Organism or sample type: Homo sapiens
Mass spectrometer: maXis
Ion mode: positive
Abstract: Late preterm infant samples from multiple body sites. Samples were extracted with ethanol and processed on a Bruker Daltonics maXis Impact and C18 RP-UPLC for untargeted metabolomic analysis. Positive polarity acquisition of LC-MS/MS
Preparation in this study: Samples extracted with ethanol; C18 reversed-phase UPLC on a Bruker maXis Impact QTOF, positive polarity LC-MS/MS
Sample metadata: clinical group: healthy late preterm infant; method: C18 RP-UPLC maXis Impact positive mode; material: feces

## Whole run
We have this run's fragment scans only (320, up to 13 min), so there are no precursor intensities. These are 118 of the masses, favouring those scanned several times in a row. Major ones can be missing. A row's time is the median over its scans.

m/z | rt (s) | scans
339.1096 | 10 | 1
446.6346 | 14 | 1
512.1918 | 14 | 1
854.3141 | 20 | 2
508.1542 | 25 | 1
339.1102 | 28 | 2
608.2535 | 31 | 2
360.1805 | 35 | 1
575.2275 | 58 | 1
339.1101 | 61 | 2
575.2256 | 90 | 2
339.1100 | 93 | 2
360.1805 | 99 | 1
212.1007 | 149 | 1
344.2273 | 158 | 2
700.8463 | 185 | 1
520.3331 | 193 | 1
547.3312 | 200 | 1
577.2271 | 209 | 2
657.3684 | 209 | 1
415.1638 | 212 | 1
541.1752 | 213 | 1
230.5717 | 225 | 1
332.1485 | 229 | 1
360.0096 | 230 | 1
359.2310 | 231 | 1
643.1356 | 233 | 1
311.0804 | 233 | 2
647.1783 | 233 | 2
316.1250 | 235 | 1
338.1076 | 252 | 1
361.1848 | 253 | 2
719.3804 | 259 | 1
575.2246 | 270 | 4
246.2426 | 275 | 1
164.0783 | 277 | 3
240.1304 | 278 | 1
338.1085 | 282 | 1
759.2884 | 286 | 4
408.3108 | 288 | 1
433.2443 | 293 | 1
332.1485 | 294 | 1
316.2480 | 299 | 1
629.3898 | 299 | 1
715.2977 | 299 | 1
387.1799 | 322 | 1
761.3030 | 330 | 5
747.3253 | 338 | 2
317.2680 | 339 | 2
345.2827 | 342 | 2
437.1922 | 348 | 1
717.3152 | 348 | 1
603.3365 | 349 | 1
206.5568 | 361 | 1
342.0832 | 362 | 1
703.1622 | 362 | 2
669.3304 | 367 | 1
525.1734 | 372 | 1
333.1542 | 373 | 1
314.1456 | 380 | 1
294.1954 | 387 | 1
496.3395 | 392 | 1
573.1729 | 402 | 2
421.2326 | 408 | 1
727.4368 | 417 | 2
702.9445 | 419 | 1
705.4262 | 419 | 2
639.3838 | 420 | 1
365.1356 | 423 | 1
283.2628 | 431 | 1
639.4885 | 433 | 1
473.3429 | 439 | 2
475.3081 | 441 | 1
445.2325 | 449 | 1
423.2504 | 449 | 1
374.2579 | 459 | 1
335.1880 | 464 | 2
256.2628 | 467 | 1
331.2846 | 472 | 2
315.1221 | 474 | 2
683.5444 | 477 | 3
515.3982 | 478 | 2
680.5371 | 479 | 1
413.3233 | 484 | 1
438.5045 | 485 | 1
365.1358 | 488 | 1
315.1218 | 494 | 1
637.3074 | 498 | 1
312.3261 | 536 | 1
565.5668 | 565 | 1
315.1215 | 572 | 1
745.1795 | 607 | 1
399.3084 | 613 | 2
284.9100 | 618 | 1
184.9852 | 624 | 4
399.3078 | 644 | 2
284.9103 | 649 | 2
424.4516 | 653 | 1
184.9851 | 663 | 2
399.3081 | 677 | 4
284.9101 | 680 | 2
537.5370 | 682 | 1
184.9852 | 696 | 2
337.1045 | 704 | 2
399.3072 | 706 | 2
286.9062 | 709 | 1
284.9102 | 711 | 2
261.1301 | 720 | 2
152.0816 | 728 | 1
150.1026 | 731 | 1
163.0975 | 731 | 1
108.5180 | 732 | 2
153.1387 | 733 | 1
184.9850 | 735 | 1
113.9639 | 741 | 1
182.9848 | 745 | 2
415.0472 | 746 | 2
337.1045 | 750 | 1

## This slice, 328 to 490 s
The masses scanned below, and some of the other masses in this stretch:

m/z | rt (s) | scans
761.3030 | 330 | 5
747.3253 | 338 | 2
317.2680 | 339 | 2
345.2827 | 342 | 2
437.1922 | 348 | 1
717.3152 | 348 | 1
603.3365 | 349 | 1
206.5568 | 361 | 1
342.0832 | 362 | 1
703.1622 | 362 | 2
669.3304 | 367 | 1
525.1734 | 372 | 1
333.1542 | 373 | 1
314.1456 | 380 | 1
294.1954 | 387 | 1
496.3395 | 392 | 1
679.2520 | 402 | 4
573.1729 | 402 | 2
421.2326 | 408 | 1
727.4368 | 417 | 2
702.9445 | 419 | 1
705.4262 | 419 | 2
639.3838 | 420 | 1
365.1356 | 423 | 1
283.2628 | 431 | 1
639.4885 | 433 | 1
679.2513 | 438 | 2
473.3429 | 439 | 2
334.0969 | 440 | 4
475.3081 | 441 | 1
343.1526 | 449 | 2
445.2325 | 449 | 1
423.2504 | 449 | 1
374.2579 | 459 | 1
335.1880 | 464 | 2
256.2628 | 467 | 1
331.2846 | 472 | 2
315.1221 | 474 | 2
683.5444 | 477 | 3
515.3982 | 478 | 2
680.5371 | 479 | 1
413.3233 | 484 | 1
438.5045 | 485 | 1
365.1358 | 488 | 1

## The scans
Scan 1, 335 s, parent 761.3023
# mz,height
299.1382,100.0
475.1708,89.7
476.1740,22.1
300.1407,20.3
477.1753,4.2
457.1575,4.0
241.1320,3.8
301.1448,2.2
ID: Tentative composition C39H45N4O12+.

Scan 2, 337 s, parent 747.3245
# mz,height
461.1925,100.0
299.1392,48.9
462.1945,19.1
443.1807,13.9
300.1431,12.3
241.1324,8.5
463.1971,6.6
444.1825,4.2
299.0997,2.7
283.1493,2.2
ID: Tentatively C=CC1=C(C)C(=Cc2[nH]c(Cc3[nH]c(C=C4NC(=O)C(C)=C4C=C)c(C)c3CCC(=O)OCC3OC(O)C(O)C(O)C3O)c(CCC(=O)O)c2C)NC1=O or a related isomer (C39H46N4O11, [M+H]+).
Peaks: m/z 299.1392 C17H19N2O3+
Structure candidates for C39H46N4O11 [M+H]+, most likely first: C=CC1=C(C)C(=Cc2[nH]c(Cc3[nH]c(C=C4NC(=O)C(C)=C4C=C)c(C)c3CCC(=O)OCC3OC(O)C(O)C(O)C3O)c(CCC(=O)O)c2C)NC1=O: 0.08; C=CC1=C(C)C(=Cc2[nH]c(Cc3[nH]c(C=C4NC(=O)C(C)=C4C=C)c(C)c3CCC(=O)O)c(CCC(=O)OC3OC(CO)C(O)C(O)C3O)c2C)NC1=O: 0.08; C=CC1=C(C)C(=Cc2[nH]c(Cc3[nH]c(C=C4NC(=O)C(C)=C4C=C)c(C)c3CCC(=O)O)c(CCC(=O)OC3C(O)OC(CO)C(O)C3O)c2C)NC1=O (in silico): 0.03; something else: 0.81

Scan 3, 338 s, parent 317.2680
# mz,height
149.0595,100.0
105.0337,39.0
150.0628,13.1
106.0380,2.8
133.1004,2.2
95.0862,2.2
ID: Likely formula C18H36O4 ([M+H]+, ion C18H37O4+).

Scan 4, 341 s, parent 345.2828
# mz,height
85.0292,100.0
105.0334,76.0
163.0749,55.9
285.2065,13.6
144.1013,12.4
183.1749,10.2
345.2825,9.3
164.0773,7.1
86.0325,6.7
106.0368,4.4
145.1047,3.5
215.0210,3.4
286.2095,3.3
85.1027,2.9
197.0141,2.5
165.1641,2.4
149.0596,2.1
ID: Tentative composition C19H38NO4+. What was isolated is the M+1 isotope of that ion.

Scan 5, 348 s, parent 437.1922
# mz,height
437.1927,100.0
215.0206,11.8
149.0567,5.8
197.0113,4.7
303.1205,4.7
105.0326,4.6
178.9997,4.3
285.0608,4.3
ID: Tentative composition C24H30NaO6+. A better scan would help confirm this.

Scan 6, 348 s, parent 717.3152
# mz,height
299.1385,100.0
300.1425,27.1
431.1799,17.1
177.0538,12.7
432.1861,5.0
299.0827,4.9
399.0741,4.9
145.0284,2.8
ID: Tentatively C=CC1=C(C)C(=Cc2[nH]c(Cc3[nH]c(C=C4NC(=O)C(C)=C4C=C)c(C)c3CCC(=O)O)c(CCC(=O)OC3OCC(O)C(O)C3O)c2C)NC1=O or a related isomer (C38H44N4O10, [M+H]+).
Peaks: m/z 177.0538 C10H9O3+

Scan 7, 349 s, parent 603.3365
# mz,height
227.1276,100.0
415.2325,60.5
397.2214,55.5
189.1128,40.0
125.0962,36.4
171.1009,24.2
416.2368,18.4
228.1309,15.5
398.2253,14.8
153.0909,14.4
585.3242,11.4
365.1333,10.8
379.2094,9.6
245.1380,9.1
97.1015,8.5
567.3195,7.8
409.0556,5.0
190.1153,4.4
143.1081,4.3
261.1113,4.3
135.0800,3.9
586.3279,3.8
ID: Tentative composition C30H51O12+.
Peaks: m/z 97.1015 C7H13+; m/z 125.0962 C8H13O+; m/z 143.1081 C8H15O2+; m/z 153.0909 C9H13O2+; m/z 171.1009 C9H15O3+; m/z 189.1128 C9H17O4+; m/z 227.1276 C12H19O4+; m/z 245.1380 C12H21O5+; m/z 261.1113 C15H17O4+; m/z 379.2094 C21H31O6+; m/z 397.2214 C21H33O7+; m/z 415.2325 C21H35O8+; m/z 567.3195 C30H47O10+ loss of 2 H2O; m/z 585.3242 C30H49O11+ loss of H2O

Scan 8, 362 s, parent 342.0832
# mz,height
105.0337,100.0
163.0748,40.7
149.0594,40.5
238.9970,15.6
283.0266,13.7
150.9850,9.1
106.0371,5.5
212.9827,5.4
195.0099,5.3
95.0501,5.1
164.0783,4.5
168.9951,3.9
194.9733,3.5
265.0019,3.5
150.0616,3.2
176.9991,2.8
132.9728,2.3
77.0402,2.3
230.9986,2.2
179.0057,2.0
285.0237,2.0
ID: Probably not a sample metabolite as such: calcium adduct ion, CaC17H19N2OCl+.

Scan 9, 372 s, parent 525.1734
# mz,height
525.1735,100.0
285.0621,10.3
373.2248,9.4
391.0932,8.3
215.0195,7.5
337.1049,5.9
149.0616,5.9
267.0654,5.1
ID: Likely formula C26H30O10 ([M+Na]+, ion C26H30NaO10+). Another ion of the same compound would help confirm this.
Peaks: m/z 149.0616 C9H9O2+; m/z 215.0195 C8H7O7+; m/z 285.0621 C12H13O8+; m/z 525.1735 C26H30NaO10+ precursor

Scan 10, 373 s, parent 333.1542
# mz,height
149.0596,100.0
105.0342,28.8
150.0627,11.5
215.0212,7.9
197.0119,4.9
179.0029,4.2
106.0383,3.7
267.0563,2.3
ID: Likely Diethylene glycol dibenzoate, O=C(OCCOCCOC(=O)c1ccccc1)c1ccccc1 (C18H18O5, [M+NH4]+). What was isolated is the M+1 isotope of that ion.

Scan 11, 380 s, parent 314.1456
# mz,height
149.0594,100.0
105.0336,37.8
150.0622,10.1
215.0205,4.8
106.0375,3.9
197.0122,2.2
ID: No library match. No formula scored well.

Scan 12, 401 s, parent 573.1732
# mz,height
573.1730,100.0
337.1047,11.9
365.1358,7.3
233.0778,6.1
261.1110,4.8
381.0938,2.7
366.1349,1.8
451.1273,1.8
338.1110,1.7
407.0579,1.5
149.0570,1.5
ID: Likely formula C30H30O10 ([M+Na]+, ion C30H30NaO10+). A better scan would help confirm this.
Peaks: m/z 149.0570 C7H10NaO2+; m/z 233.0778 C11H14NaO4+; m/z 573.1730 C30H30NaO10+ precursor
Structure candidates for C30H30O10 [M+Na]+, most likely first: O=C(OCCOCCOC(=O)c1ccccc1C(=O)OCCOCCOC(=O)c1ccccc1)c1ccccc1 (in silico): 0.13; something else: 0.87

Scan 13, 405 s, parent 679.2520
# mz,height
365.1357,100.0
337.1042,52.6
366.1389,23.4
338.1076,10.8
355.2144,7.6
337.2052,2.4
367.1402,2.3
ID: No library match. Candidate ion formulas, none certain: C40H39O10+ 0.14.

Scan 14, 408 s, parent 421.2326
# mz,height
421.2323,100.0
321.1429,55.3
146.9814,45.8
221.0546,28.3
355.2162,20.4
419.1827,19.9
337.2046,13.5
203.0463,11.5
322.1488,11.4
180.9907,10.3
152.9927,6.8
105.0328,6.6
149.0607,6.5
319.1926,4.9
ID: Likely Tri(butoxyethyl)phosphate, CCCCOCCOP(=O)(OCCOCCCC)OCCOCCCC or a close isomer (C18H39O7P, [M+Na]+).
Peaks: m/z 146.9814 C2H5NaO4P+; m/z 149.0607 C9H9O2+; m/z 152.9927 CH7NaO5P+; m/z 221.0546 C6H15NaO5P+; m/z 321.1429 C12H27NaO6P+; m/z 421.2323 C18H39NaO7P+ precursor
Structure candidates for C18H39O7P [M+Na]+, most likely first: Tri(butoxyethyl)phosphate, CCCCOCCOP(=O)(OCCOCCCC)OCCOCCCC: 0.45; tris[2-(2-methylpropoxy)ethyl] phosphate, CC(C)COCCOP(=O)(OCCOCC(C)C)OCCOCC(C)C: 0.16; tris[2-[(2-methylpropan-2-yl)oxy]ethyl] phosphate, CC(C)(C)OCCOP(=O)(OCCOC(C)(C)C)OCCOC(C)(C)C: 0.06; tris[1-(2-methylpropoxy)ethyl] phosphate, CC(C)COC(C)OP(=O)(OC(C)OCC(C)C)OC(C)OCC(C)C: 0.04; something else: 0.29

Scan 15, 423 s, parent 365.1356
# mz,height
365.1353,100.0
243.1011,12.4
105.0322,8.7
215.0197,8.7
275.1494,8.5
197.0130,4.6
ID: Tentative composition C20H22NaO5+. A better scan would help confirm this.

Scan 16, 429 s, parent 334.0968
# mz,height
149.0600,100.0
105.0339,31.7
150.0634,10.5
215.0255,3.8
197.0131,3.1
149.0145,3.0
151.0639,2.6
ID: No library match. No formula scored well.

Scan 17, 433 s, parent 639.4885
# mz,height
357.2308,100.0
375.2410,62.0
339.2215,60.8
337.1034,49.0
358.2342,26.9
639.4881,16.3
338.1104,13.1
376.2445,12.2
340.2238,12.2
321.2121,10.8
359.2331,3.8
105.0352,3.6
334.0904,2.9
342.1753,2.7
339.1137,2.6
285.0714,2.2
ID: Tentative composition C36H67N2O7+. The call may need more than this one scan.
Peaks: m/z 357.2308 C19H33O6+; m/z 375.2410 C19H35O7+; m/z 639.4881 C36H67N2O7+ precursor
Structure candidates for C36H66N2O7 [M+H]+, most likely first: CC(C)CCCCCCCC=CCCC(=O)OC(CCCCCCCCCCC(C)C)CC(=O)NCC(=O)NC(CO)C(=O)O: 0.19; CCCCCC=CCCCCCCCC(=O)OC(CCCCCCCC)CCCCCCC(=O)NCC(=O)NC(CO)C(=O)O: 0.07; something else: 0.74

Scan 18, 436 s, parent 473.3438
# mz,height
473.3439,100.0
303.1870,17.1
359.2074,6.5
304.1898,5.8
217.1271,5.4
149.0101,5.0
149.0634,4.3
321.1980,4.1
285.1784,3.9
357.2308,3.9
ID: Tentative composition C26H49O7+. A better scan would help confirm this.

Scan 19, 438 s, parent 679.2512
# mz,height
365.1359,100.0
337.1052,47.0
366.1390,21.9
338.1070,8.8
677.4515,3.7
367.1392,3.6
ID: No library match. Candidate ion formulas, none certain: C40H39O10+ 0.11.

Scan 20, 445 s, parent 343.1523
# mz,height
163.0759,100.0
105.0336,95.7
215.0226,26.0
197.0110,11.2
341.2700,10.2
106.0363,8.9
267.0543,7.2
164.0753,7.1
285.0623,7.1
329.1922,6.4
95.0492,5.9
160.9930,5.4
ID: [M+H]+ of C20H22O5; best candidate, uncertain: Di(propylene glycol) dibenzoate, CC(COCC(C)OC(=O)c1ccccc1)OC(=O)c1ccccc1. A better scan would help confirm this.
Peaks: m/z 95.0492 C6H7O+; m/z 105.0336 C7H5O+; m/z 163.0759 C10H11O2+
Structure candidates for C20H22O5 [M+H]+, most likely first: Di(propylene glycol) dibenzoate, CC(COCC(C)OC(=O)c1ccccc1)OC(=O)c1ccccc1: 0.57; 2-(2-benzoyloxypropoxy)propyl benzoate, CC(COC(=O)c1ccccc1)OCC(C)OC(=O)c1ccccc1: 0.13; 3-(3-benzoyloxypropoxy)propyl benzoate, O=C(OCCCOCCCOC(=O)c1ccccc1)c1ccccc1: 0.10; 2-(1-benzoyloxypropan-2-yloxy)propyl benzoate, CC(COC(=O)c1ccccc1)OC(C)COC(=O)c1ccccc1: 0.05; something else: 0.15

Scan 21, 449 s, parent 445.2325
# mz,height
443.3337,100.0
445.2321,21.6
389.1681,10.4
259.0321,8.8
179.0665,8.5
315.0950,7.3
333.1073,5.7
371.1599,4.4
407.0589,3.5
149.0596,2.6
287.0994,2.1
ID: Tentative composition C20H39NaO7P+. Some main peaks are unassigned, so the spectrum may be mixed.

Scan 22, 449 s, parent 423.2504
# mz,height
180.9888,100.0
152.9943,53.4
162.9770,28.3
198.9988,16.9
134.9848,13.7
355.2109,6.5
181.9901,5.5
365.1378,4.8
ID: [M+H]+ of C20H39O7P; best candidate, uncertain: dibutyl 2-dibutoxyphosphorylbutanedioate, CCCCOC(=O)CC(C(=O)OCCCC)P(=O)(OCCCC)OCCCC. A better scan would help confirm this.
Peaks: m/z 134.9848 C3H4O4P+; m/z 152.9943 C3H6O5P+; m/z 180.9888 C4H6O6P+; m/z 198.9988 C4H8O7P+
Structure candidates for C20H39O7P [M+H]+, most likely first: dibutyl 2-dibutoxyphosphorylbutanedioate, CCCCOC(=O)CC(C(=O)OCCCC)P(=O)(OCCCC)OCCCC: 0.58; something else: 0.42

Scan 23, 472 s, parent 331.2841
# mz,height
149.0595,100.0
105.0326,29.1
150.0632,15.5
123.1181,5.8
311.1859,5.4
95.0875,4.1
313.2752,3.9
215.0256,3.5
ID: Ion formula C19H39O4+; adduct and structure open.

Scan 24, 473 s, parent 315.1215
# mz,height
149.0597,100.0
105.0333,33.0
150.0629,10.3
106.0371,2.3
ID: Likely Diethylene glycol dibenzoate, O=C(OCCOCCOC(=O)c1ccccc1)c1ccccc1 (C18H18O5, [M+H]+). A better scan would help confirm this.
Peaks: m/z 105.0333 C7H5O+ benzoyl; m/z 149.0597 C9H9O2+ (*CCOC(=O)c1ccccc1)
Structure candidates for C18H18O5 [M+H]+, most likely first: Diethylene glycol dibenzoate, O=C(OCCOCCOC(=O)c1ccccc1)c1ccccc1: 0.81; something else: 0.19

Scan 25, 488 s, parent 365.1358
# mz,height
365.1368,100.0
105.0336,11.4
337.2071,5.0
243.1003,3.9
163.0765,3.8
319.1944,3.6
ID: Likely formula C20H22O5 ([M+Na]+, ion C20H22NaO5+). Likely class: Benzene and substituted derivatives. A better scan would help confirm this.
Peaks: m/z 105.0336 C7H5O+; m/z 163.0765 C10H11O2+; m/z 365.1368 C20H22NaO5+ precursor
Structure candidates for C20H22O5 [M+Na]+, most likely first: Di(propylene glycol) dibenzoate, CC(COCC(C)OC(=O)c1ccccc1)OC(=O)c1ccccc1: 0.18; 2-(2-benzoyloxypropoxy)propyl benzoate, CC(COC(=O)c1ccccc1)OCC(C)OC(=O)c1ccccc1: 0.14; 1-(1-benzoyloxypropoxy)propyl benzoate, CCC(OC(=O)c1ccccc1)OC(CC)OC(=O)c1ccccc1: 0.06; 3-(3-benzoyloxypropoxy)propyl benzoate, O=C(OCCCOCCCOC(=O)c1ccccc1)c1ccccc1: 0.03; something else: 0.59

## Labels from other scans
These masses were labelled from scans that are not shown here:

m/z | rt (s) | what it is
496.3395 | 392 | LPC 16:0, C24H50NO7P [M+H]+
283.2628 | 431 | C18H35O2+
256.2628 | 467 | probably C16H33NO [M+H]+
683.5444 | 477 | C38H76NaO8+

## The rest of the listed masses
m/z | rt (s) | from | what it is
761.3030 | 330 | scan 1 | tentatively C39H45N4O12+
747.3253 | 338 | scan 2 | tentatively C=CC1=C(C)C(=Cc2[nH]c(Cc3[nH]c(C=C4NC(=O)C(C)=C4C=C)c(C)c3CCC(=O)OCC3OC(O)C(O)C(O)C3O)c(CCC(=O)O)c2C)NC1=O or an isomer, C39H46N4O11 [M+H]+
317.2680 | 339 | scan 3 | probably C18H36O4 [M+H]+
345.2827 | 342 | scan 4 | perhaps an isotope peak of C19H38NO4+
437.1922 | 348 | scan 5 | tentatively C24H30NaO6+
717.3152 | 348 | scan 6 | tentatively C=CC1=C(C)C(=Cc2[nH]c(Cc3[nH]c(C=C4NC(=O)C(C)=C4C=C)c(C)c3CCC(=O)O)c(CCC(=O)OC3OCC(O)C(O)C3O)c2C)NC1=O or an isomer, C38H44N4O10 [M+H]+
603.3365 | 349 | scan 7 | tentatively C30H51O12+
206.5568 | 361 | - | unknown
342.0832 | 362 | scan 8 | probably a calcium adduct ion
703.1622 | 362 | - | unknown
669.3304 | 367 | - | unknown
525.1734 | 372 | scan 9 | probably C26H30O10 [M+Na]+
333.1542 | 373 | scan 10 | perhaps an isotope peak of C18H22NO5+
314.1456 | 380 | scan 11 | unknown
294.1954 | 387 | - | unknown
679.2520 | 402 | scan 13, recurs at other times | unknown (perhaps background, or a peak's tail)
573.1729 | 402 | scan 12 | probably C30H30O10 [M+Na]+
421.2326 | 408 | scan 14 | likely Tri(butoxyethyl)phosphate or an isomer, C18H39O7P [M+Na]+, usually a lab contaminant
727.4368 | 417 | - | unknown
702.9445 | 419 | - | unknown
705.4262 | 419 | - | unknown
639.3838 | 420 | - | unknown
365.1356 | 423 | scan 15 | tentatively C20H22NaO5+
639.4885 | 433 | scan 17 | tentatively C36H67N2O7+
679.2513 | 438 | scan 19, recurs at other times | unknown (perhaps background, or a peak's tail)
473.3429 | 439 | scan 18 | tentatively C26H49O7+
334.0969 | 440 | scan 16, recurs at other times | unknown (perhaps background, or a peak's tail)
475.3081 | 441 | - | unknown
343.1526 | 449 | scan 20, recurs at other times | tentatively Di(propylene glycol) dibenzoate, C20H22O5 [M+H]+, usually a lab contaminant (perhaps background, or a peak's tail)
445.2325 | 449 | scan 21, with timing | probably [M+Na]+ of the molecule that gives 423.2504 (tentatively dibutyl 2-dibutoxyphosphorylbutanedioate), usually a lab contaminant
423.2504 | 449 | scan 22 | tentatively dibutyl 2-dibutoxyphosphorylbutanedioate, C20H39O7P [M+H]+, usually a lab contaminant
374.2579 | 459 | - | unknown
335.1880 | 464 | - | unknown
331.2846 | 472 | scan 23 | probably C19H39O4+
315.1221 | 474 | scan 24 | likely Diethylene glycol dibenzoate, C18H18O5 [M+H]+, usually a lab contaminant
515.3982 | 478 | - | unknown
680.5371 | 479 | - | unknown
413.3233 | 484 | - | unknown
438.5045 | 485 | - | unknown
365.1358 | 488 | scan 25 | probably C20H22O5 [M+Na]+

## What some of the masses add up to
- At 449 s, 2 masses probably come from one molecule, tentatively dibutyl 2-dibutoxyphosphorylbutanedioate (C20H39O7P), usually a lab contaminant: 423.2504 [M+H]+ and 445.2325 [M+Na]+.